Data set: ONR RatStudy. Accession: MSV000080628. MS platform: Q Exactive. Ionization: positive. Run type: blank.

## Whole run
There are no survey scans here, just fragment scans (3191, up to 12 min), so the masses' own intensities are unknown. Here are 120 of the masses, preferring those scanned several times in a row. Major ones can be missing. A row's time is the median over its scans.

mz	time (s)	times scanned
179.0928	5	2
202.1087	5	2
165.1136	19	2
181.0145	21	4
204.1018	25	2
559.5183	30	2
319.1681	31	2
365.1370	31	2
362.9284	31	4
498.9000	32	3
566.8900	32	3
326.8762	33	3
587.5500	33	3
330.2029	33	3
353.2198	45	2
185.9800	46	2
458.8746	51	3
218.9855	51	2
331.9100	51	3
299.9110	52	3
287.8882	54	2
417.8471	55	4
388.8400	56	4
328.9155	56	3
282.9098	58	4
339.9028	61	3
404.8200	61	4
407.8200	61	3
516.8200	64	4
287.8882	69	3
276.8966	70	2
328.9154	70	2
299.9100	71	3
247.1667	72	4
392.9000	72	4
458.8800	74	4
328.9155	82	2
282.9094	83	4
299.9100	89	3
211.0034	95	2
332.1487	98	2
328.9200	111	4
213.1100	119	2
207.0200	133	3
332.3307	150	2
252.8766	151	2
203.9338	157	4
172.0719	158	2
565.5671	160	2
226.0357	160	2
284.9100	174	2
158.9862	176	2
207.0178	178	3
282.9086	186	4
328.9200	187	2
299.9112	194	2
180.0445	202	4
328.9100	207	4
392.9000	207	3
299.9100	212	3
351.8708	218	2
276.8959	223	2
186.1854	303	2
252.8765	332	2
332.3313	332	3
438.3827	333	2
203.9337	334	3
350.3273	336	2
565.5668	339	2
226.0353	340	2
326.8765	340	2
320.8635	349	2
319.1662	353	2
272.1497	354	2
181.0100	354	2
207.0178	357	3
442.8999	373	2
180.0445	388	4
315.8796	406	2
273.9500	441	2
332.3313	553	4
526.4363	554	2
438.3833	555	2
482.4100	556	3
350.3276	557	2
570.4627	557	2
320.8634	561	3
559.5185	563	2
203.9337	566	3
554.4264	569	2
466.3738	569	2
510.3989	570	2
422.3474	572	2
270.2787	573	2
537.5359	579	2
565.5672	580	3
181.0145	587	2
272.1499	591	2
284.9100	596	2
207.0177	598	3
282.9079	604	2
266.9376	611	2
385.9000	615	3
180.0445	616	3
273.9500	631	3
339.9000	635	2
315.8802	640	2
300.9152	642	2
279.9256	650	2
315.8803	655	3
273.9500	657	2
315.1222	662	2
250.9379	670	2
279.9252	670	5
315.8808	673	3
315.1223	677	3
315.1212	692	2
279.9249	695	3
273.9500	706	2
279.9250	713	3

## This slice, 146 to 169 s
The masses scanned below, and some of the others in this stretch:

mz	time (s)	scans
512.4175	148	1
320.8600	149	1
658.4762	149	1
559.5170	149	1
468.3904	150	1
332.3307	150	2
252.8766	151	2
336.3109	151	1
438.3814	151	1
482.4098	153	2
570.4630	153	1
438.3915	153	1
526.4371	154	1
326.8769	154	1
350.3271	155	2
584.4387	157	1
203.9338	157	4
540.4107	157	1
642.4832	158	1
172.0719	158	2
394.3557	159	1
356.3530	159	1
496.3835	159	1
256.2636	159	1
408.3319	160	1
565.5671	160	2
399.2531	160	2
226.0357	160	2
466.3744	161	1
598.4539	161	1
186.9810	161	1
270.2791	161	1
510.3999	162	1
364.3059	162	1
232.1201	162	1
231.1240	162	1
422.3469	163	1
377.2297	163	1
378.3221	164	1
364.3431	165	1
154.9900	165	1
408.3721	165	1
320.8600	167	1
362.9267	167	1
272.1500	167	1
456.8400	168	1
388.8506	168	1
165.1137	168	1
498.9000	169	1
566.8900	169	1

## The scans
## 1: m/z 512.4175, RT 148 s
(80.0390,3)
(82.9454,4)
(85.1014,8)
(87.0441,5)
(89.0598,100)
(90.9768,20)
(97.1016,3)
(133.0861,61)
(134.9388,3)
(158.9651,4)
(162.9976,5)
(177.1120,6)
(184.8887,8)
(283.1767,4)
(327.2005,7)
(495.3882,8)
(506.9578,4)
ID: Likely formula C26H54O8 ([M+NH4]+, ion C26H58NO8+).
Assigned peaks:
  495.3882 = C26H55O8+ loss of NH3
  327.2005 = C14H31O8+
  283.1767 = C12H27O7+
  177.1120 = C8H17O4+
  133.0861 = C6H13O3+
  89.0598 = C4H9O2+
  87.0441 = C4H7O2+
  85.1014 = C6H13+

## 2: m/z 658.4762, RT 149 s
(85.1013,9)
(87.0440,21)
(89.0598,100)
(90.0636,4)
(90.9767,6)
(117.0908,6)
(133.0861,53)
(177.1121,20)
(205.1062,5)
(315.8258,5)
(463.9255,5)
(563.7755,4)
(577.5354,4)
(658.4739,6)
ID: No confident match or formula.

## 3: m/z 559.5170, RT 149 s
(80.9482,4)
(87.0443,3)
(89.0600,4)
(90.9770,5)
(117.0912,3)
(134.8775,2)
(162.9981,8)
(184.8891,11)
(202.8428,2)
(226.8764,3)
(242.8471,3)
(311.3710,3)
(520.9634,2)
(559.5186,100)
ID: No confident match or formula.

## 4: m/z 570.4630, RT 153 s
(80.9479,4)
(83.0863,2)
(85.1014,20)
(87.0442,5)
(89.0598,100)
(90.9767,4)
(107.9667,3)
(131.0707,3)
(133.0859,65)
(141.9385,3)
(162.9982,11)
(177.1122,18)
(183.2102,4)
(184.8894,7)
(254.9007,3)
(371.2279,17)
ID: Likely formula C29H60O9 ([M+NH4]+, ion C29H64NO9+). Class: Organooxygen compounds.
Assigned peaks:
  371.2279 = C16H35O9+
  177.1122 = C8H17O4+
  133.0859 = C6H13O3+
  89.0598 = C4H9O2+
  87.0442 = C4H7O2+
  85.1014 = C6H13+
Chance of each structure for C29H60O9 [M+NH4]+:
  0.26 CCCCCCCCCCCC(C)OCCOCCOCCOCCOCCOCCOCCOCCO
  0.14 CCCCCCCCCCCCCOCCOCCOCCOCCOCCOCCOCCOCCO
  0.04 CCCCCCCCCCC(CC)OCCOCCOCCOCCOCCOCCOCCOCCO (in silico)
  0.03 CCCCCCC(CCCCCC)OCCOCCOCCOCCOCCOCCOCCOCCO (in silico)
  0.53 other

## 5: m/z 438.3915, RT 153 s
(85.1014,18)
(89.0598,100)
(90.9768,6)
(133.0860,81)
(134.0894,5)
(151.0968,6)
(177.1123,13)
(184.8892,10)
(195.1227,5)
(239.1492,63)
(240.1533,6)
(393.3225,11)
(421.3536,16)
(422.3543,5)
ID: Ion formula probably C27H52NO3+. The call may need more than this one scan.
Assigned peaks:
  85.1014 = C6H13+

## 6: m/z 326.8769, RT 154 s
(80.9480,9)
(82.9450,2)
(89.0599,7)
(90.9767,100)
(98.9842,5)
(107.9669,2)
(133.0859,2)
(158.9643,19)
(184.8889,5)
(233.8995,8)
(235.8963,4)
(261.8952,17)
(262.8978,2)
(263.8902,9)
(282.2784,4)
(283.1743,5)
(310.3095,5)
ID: Likely inorganic or metal-containing ion.

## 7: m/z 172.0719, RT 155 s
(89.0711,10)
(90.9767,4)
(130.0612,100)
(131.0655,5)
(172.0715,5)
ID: Likely formula C6H9N3O3 ([M+H]+, ion C6H10N3O3+).
Assigned peaks:
  172.0715 = C6H10N3O3+ (precursor)
  130.0612 = C4H8N3O2+ loss of C2H2O
  89.0711 = C3H9N2O+ loss of C3HNO2
Chance of each structure for C6H9N3O3 [M+H]+:
  0.09 CC(=O)NC1CNC(=O)NC1=O (in silico)
  0.08 N-(4-methyl-2,5-dioxoimidazolidin-4-yl)acetamide, CC(=O)NC1(C)NC(=O)NC1=O
  0.07 N-[(2,5-dioxoimidazolidin-4-yl)methyl]acetamide, CC(=O)NCC1NC(=O)NC1=O
  0.05 N-(3-methyl-2,5-dioxoimidazolidin-4-yl)acetamide, CC(=O)NC1C(=O)NC(=O)N1C
  0.71 other

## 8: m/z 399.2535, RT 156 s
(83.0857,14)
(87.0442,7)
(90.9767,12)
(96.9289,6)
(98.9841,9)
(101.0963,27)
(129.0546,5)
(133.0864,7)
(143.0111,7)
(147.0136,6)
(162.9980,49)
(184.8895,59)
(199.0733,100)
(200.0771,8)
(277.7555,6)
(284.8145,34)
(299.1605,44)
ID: Tri(butoxyethyl)phosphate, CCCCOCCOP(=O)(OCCOCCCC)OCCOCCCC or a close isomer (C18H39O7P, [M+H]+).
Assigned peaks:
  299.1605 = C12H28O6P+
  199.0733 = C6H16O5P+
  143.0111 = C2H8O5P+
  133.0864 = C6H13O3+
  129.0546 = C6H9O3+
  101.0963 = C6H13O+
  98.9841 = H4O4P+
  87.0442 = C4H7O2+
  83.0857 = C6H11+
Chance of each structure for C18H39O7P [M+H]+:
  0.40 Tri(butoxyethyl)phosphate, CCCCOCCOP(=O)(OCCOCCCC)OCCOCCCC
  0.04 tris[2-(2-methylpropoxy)ethyl] phosphate, CC(C)COCCOP(=O)(OCCOCC(C)C)OCCOCC(C)C
  0.56 other

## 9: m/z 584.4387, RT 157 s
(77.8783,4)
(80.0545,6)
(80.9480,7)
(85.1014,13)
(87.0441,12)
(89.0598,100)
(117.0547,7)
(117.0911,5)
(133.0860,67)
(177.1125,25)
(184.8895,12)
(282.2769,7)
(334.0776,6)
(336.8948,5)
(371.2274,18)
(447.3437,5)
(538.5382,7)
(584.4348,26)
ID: Likely formula C29H58O10 ([M+NH4]+, ion C29H62NO10+).
Assigned peaks:
  584.4348 = C29H62NO10+ (precursor)
  371.2274 = C16H35O9+
  177.1125 = C8H17O4+
  133.0860 = C6H13O3+
  117.0911 = C6H13O2+
  117.0547 = C5H9O3+
  89.0598 = C4H9O2+
  87.0441 = C4H7O2+
  85.1014 = C6H13+
Chance of each structure for C29H58O10 [M+NH4]+:
  0.11 CCCCCCCCCCCCC(=O)OCCOCCOCCOCCOCCOCCOCCOCCO (in silico)
  0.89 other

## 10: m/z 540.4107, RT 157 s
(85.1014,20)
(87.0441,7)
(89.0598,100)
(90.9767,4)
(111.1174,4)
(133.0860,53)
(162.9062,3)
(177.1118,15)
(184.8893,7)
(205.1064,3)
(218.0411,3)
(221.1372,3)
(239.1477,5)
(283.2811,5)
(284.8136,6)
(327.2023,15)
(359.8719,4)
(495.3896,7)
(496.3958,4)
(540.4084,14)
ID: Ion formula probably C27H58NO9+.
Assigned peaks:
  540.4084 = C27H58NO9+ (precursor)
  495.3896 = C26H55O8+ loss of CH3NO
  327.2023 = C14H31O8+
  239.1477 = C10H23O6+
  177.1118 = C8H17O4+
  133.0860 = C6H13O3+
  89.0598 = C4H9O2+
  87.0441 = C4H7O2+
  85.1014 = C6H13+

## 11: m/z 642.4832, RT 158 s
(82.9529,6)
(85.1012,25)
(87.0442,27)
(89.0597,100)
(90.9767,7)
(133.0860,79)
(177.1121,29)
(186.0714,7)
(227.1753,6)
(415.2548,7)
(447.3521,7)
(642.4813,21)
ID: Likely formula C32H64O11 ([M+NH4]+, ion C32H68NO11+). Class: Carboxylic acids and derivatives.
Assigned peaks:
  642.4813 = C32H68NO11+ (precursor)
  415.2548 = C18H39O10+
  177.1121 = C8H17O4+
  133.0860 = C6H13O3+
  89.0597 = C4H9O2+
  87.0442 = C4H7O2+
  85.1012 = C6H13+

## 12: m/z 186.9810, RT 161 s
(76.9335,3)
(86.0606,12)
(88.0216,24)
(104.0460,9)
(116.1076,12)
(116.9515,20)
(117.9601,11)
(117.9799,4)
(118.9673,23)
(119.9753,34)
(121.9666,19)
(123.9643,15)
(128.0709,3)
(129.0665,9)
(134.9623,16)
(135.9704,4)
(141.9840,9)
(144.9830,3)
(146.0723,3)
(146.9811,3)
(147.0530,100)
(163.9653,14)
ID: Likely inorganic or metal-containing ion. A better scan would help confirm this.

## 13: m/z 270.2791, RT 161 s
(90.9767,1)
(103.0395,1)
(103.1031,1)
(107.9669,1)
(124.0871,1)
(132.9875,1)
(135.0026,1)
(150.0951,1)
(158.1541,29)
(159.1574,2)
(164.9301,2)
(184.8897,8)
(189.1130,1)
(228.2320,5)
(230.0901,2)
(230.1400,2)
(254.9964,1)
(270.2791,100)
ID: Likely formula C17H35NO ([M+H]+, ion C17H36NO+).
Assigned peaks:
  270.2791 = C17H36NO+ (precursor)
  228.2320 = C14H30NO+ loss of C3H6
  158.1541 = C9H20NO+
Chance of each structure for C17H35NO [M+H]+:
  0.07 Capsi-amide, CC(=O)NCCCCCCCCCCCCC(C)C
  0.05 N-(propan-2-yl)tetradecanamide, CCCCCCCCCCCCCC(=O)NC(C)C
  0.04 N-octylnonanamide, CCCCCCCCNC(=O)CCCCCCCC
  0.84 other

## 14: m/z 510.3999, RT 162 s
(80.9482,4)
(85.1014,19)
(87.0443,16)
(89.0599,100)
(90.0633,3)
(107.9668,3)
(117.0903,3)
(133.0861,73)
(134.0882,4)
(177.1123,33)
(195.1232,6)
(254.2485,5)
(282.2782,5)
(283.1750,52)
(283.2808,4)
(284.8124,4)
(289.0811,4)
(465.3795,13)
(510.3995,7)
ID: Likely formula C26H52O8 ([M+NH4]+, ion C26H56NO8+).
Assigned peaks:
  510.3995 = C26H56NO8+ (precursor)
  465.3795 = C25H53O7+ loss of CH3NO
  283.1750 = C12H27O7+
  254.2485 = C16H32NO+
  195.1232 = C8H19O5+
  177.1123 = C8H17O4+
  133.0861 = C6H13O3+
  89.0599 = C4H9O2+
  87.0443 = C4H7O2+
  85.1014 = C6H13+

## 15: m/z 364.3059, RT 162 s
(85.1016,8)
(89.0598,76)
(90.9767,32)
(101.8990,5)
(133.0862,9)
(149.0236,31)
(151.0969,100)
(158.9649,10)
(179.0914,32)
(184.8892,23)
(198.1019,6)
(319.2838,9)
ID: Tentatively 2-[2-(2-dodecoxyethoxy)ethoxy]ethyl formate, CCCCCCCCCCCCOCCOCCOCCOC=O or a related isomer (C19H38O5, [M+NH4]+).
Assigned peaks:
  319.2838 = C18H39O4+ loss of CH3NO
  179.0914 = C7H15O5+
  151.0969 = C6H15O4+
  85.1016 = C6H13+
Chance of each structure for C19H38O5 [M+NH4]+:
  0.32 2-[2-(2-dodecoxyethoxy)ethoxy]ethyl formate, CCCCCCCCCCCCOCCOCCOCCOC=O
  0.68 other

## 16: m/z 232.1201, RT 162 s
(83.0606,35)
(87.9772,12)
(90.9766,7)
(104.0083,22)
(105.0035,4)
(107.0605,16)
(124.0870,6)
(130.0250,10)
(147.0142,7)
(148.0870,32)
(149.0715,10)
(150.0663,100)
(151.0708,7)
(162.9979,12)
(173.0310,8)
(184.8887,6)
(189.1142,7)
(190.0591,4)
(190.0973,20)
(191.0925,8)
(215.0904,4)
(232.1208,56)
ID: Ion formula probably C11H14N5O+. The call may need more than this one scan.
Assigned peaks:
  232.1208 = C11H14N5O+ (precursor)
  191.0925 = C9H11N4O+ loss of C2H3N
  190.0973 = C10H12N3O+ loss of CH2N2
  189.1142 = C10H13N4+ loss of HNCO
  150.0663 = C7H8N3O+ loss of C4H6N2
  149.0715 = C8H9N2O+ loss of C3H5N3
  148.0870 = C8H10N3+ loss of C3H4N2O
  124.0870 = C6H10N3+
  107.0605 = C6H7N2+
  83.0606 = C4H7N2+

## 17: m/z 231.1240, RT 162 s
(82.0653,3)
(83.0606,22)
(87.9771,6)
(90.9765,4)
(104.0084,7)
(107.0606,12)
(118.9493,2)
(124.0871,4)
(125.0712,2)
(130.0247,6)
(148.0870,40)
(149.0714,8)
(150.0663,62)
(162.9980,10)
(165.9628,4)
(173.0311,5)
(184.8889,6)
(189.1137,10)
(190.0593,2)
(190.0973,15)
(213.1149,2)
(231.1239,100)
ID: Likely formula C12H14N4O ([M+H]+, ion C12H15N4O+). A better scan would help confirm this.
Assigned peaks:
  231.1239 = C12H15N4O+ (precursor)
  190.0973 = C10H12N3O+ loss of C2H3N
  189.1137 = C10H13N4+ loss of C2H2O
  150.0663 = C7H8N3O+ loss of C5H7N
  149.0714 = C8H9N2O+ loss of C4H6N2
  148.0870 = C8H10N3+ loss of C4H5NO
  124.0871 = C6H10N3+
  107.0606 = C6H7N2+
  83.0606 = C4H7N2+
  82.0653 = C5H8N+

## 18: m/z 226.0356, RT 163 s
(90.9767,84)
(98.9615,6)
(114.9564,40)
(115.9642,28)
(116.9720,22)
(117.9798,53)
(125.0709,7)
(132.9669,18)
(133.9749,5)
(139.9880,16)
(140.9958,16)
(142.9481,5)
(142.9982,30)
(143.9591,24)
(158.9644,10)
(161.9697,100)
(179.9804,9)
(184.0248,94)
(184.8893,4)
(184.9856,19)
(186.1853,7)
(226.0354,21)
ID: Likely inorganic or metal-containing ion.

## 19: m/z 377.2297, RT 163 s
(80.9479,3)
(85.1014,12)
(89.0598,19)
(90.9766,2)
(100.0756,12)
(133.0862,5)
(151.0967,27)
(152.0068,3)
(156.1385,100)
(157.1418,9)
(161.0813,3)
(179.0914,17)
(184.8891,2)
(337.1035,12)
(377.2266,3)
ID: No confident match or formula.

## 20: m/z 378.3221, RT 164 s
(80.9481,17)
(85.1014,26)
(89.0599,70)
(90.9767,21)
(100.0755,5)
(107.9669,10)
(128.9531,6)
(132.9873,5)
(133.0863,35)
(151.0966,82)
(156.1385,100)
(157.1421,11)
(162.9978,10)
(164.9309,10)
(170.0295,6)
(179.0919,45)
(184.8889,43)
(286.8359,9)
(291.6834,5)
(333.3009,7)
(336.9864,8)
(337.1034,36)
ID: Ion formula probably C20H44NO5+.
Assigned peaks:
  333.3009 = C19H41O4+ loss of CH3NO
  179.0919 = C7H15O5+
  156.1385 = C9H18NO+
  151.0966 = C6H15O4+
  85.1014 = C6H13+

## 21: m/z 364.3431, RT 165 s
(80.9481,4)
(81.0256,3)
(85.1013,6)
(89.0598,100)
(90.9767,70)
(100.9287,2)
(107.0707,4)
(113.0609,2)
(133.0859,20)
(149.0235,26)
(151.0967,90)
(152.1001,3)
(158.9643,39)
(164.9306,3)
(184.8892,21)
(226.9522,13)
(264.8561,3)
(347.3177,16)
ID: Ion formula probably C20H46NO4+.
Assigned peaks:
  347.3177 = C20H43O4+ loss of NH3
  151.0967 = C6H15O4+
  85.1013 = C6H13+
Chance of each structure for C20H42O4 [M+NH4]+:
  0.24 2-[2-(2-tetradecoxyethoxy)ethoxy]ethanol, CCCCCCCCCCCCCCOCCOCCOCCO
  0.76 other

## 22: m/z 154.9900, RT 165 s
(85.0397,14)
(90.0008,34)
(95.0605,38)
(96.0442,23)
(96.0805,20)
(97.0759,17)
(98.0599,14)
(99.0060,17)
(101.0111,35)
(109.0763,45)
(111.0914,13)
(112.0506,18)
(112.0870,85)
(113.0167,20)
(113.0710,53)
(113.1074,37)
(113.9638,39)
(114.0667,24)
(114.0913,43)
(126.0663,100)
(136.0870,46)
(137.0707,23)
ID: Reads as iron adduct ion (FeC4H7N2O+). A better scan would help confirm this.

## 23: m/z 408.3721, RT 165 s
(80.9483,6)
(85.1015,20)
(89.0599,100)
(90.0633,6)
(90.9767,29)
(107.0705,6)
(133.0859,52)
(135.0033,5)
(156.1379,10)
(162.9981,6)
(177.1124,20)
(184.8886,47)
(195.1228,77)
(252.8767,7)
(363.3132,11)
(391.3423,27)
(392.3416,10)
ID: Tentatively 2-[2-[2-(2-tetradecoxyethoxy)ethoxy]ethoxy]ethanol, CCCCCCCCCCCCCCOCCOCCOCCOCCO or a related isomer (C22H46O5, [M+NH4]+).
Assigned peaks:
  391.3423 = C22H47O5+ loss of NH3
  363.3132 = C20H43O5+ loss of C2H7N
  195.1228 = C8H19O5+
  156.1379 = C9H18NO+
  107.0705 = C4H11O3+
  85.1015 = C6H13+
Chance of each structure for C22H46O5 [M+NH4]+:
  0.29 2-[2-[2-(2-tetradecoxyethoxy)ethoxy]ethoxy]ethanol, CCCCCCCCCCCCCCOCCOCCOCCOCCO
  0.03 CCCCCCCCCCC(C)CCOCCOCCOCCOCCO (in silico)
  0.68 other

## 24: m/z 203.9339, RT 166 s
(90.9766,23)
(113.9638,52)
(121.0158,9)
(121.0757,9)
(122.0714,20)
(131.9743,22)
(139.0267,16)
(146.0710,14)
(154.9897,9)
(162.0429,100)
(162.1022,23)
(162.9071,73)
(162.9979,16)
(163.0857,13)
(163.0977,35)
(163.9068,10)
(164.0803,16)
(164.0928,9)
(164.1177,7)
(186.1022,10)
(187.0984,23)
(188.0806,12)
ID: Unknown.

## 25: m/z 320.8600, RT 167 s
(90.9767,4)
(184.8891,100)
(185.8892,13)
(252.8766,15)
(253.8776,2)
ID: Likely inorganic or metal-containing ion.

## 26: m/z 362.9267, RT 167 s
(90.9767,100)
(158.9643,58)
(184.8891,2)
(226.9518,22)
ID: Likely salt cluster ion.

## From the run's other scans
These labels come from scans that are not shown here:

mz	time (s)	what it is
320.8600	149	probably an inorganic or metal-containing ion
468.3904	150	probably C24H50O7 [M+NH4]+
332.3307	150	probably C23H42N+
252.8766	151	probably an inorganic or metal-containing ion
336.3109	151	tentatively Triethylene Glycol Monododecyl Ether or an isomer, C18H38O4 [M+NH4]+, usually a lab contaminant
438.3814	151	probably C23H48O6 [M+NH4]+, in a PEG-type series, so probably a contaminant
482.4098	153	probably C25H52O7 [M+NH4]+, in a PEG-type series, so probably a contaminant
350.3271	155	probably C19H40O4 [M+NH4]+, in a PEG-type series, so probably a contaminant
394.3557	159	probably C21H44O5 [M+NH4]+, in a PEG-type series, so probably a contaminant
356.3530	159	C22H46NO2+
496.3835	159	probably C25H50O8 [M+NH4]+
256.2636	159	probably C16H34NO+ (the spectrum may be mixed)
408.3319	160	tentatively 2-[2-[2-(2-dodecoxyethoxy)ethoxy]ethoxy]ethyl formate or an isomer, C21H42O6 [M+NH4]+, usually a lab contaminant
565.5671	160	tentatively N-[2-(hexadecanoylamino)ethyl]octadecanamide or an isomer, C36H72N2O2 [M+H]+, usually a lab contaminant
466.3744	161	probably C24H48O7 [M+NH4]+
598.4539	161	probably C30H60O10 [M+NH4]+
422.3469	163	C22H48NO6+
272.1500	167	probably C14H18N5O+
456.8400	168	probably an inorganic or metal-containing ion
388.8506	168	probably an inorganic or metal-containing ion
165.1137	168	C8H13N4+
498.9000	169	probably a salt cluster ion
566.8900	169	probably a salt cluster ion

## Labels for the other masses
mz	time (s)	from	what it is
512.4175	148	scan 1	probably C26H54O8 [M+NH4]+
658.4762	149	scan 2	unknown
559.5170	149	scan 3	unknown
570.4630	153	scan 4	probably C29H60O9 [M+NH4]+, in a PEG-type series, so probably a contaminant
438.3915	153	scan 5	tentatively C27H52NO3+
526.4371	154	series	likely an ethoxylated polymer, one of a series 44.026 Da apart in neutral mass
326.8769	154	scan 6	probably an inorganic or metal-containing ion
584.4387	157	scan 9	probably C29H58O10 [M+NH4]+
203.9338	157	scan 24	unknown
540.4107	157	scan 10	tentatively C27H58NO9+
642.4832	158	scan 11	probably C32H64O11 [M+NH4]+
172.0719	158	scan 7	probably C6H9N3O3 [M+H]+
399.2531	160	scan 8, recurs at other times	Tri(butoxyethyl)phosphate or an isomer, C18H39O7P [M+H]+, usually a lab contaminant (perhaps background, or a peak's tail)
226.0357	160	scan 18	probably an inorganic or metal-containing ion
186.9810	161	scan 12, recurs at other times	probably an inorganic or metal-containing ion (perhaps background, or a peak's tail)
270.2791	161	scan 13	probably C17H35NO [M+H]+
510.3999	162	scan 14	probably C26H52O8 [M+NH4]+
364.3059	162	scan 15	tentatively 2-[2-(2-dodecoxyethoxy)ethoxy]ethyl formate or an isomer, C19H38O5 [M+NH4]+, usually a lab contaminant
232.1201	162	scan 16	tentatively C11H14N5O+
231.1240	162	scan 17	probably C12H14N4O [M+H]+
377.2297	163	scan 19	unknown
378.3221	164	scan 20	tentatively C20H44NO5+
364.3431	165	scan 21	tentatively C20H46NO4+
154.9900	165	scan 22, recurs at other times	probably an iron adduct ion (perhaps background, or a peak's tail)
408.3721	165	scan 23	tentatively 2-[2-[2-(2-tetradecoxyethoxy)ethoxy]ethoxy]ethanol or an isomer, C22H46O5 [M+NH4]+, usually a lab contaminant
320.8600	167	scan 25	probably an inorganic or metal-containing ion
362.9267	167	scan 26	probably a salt cluster ion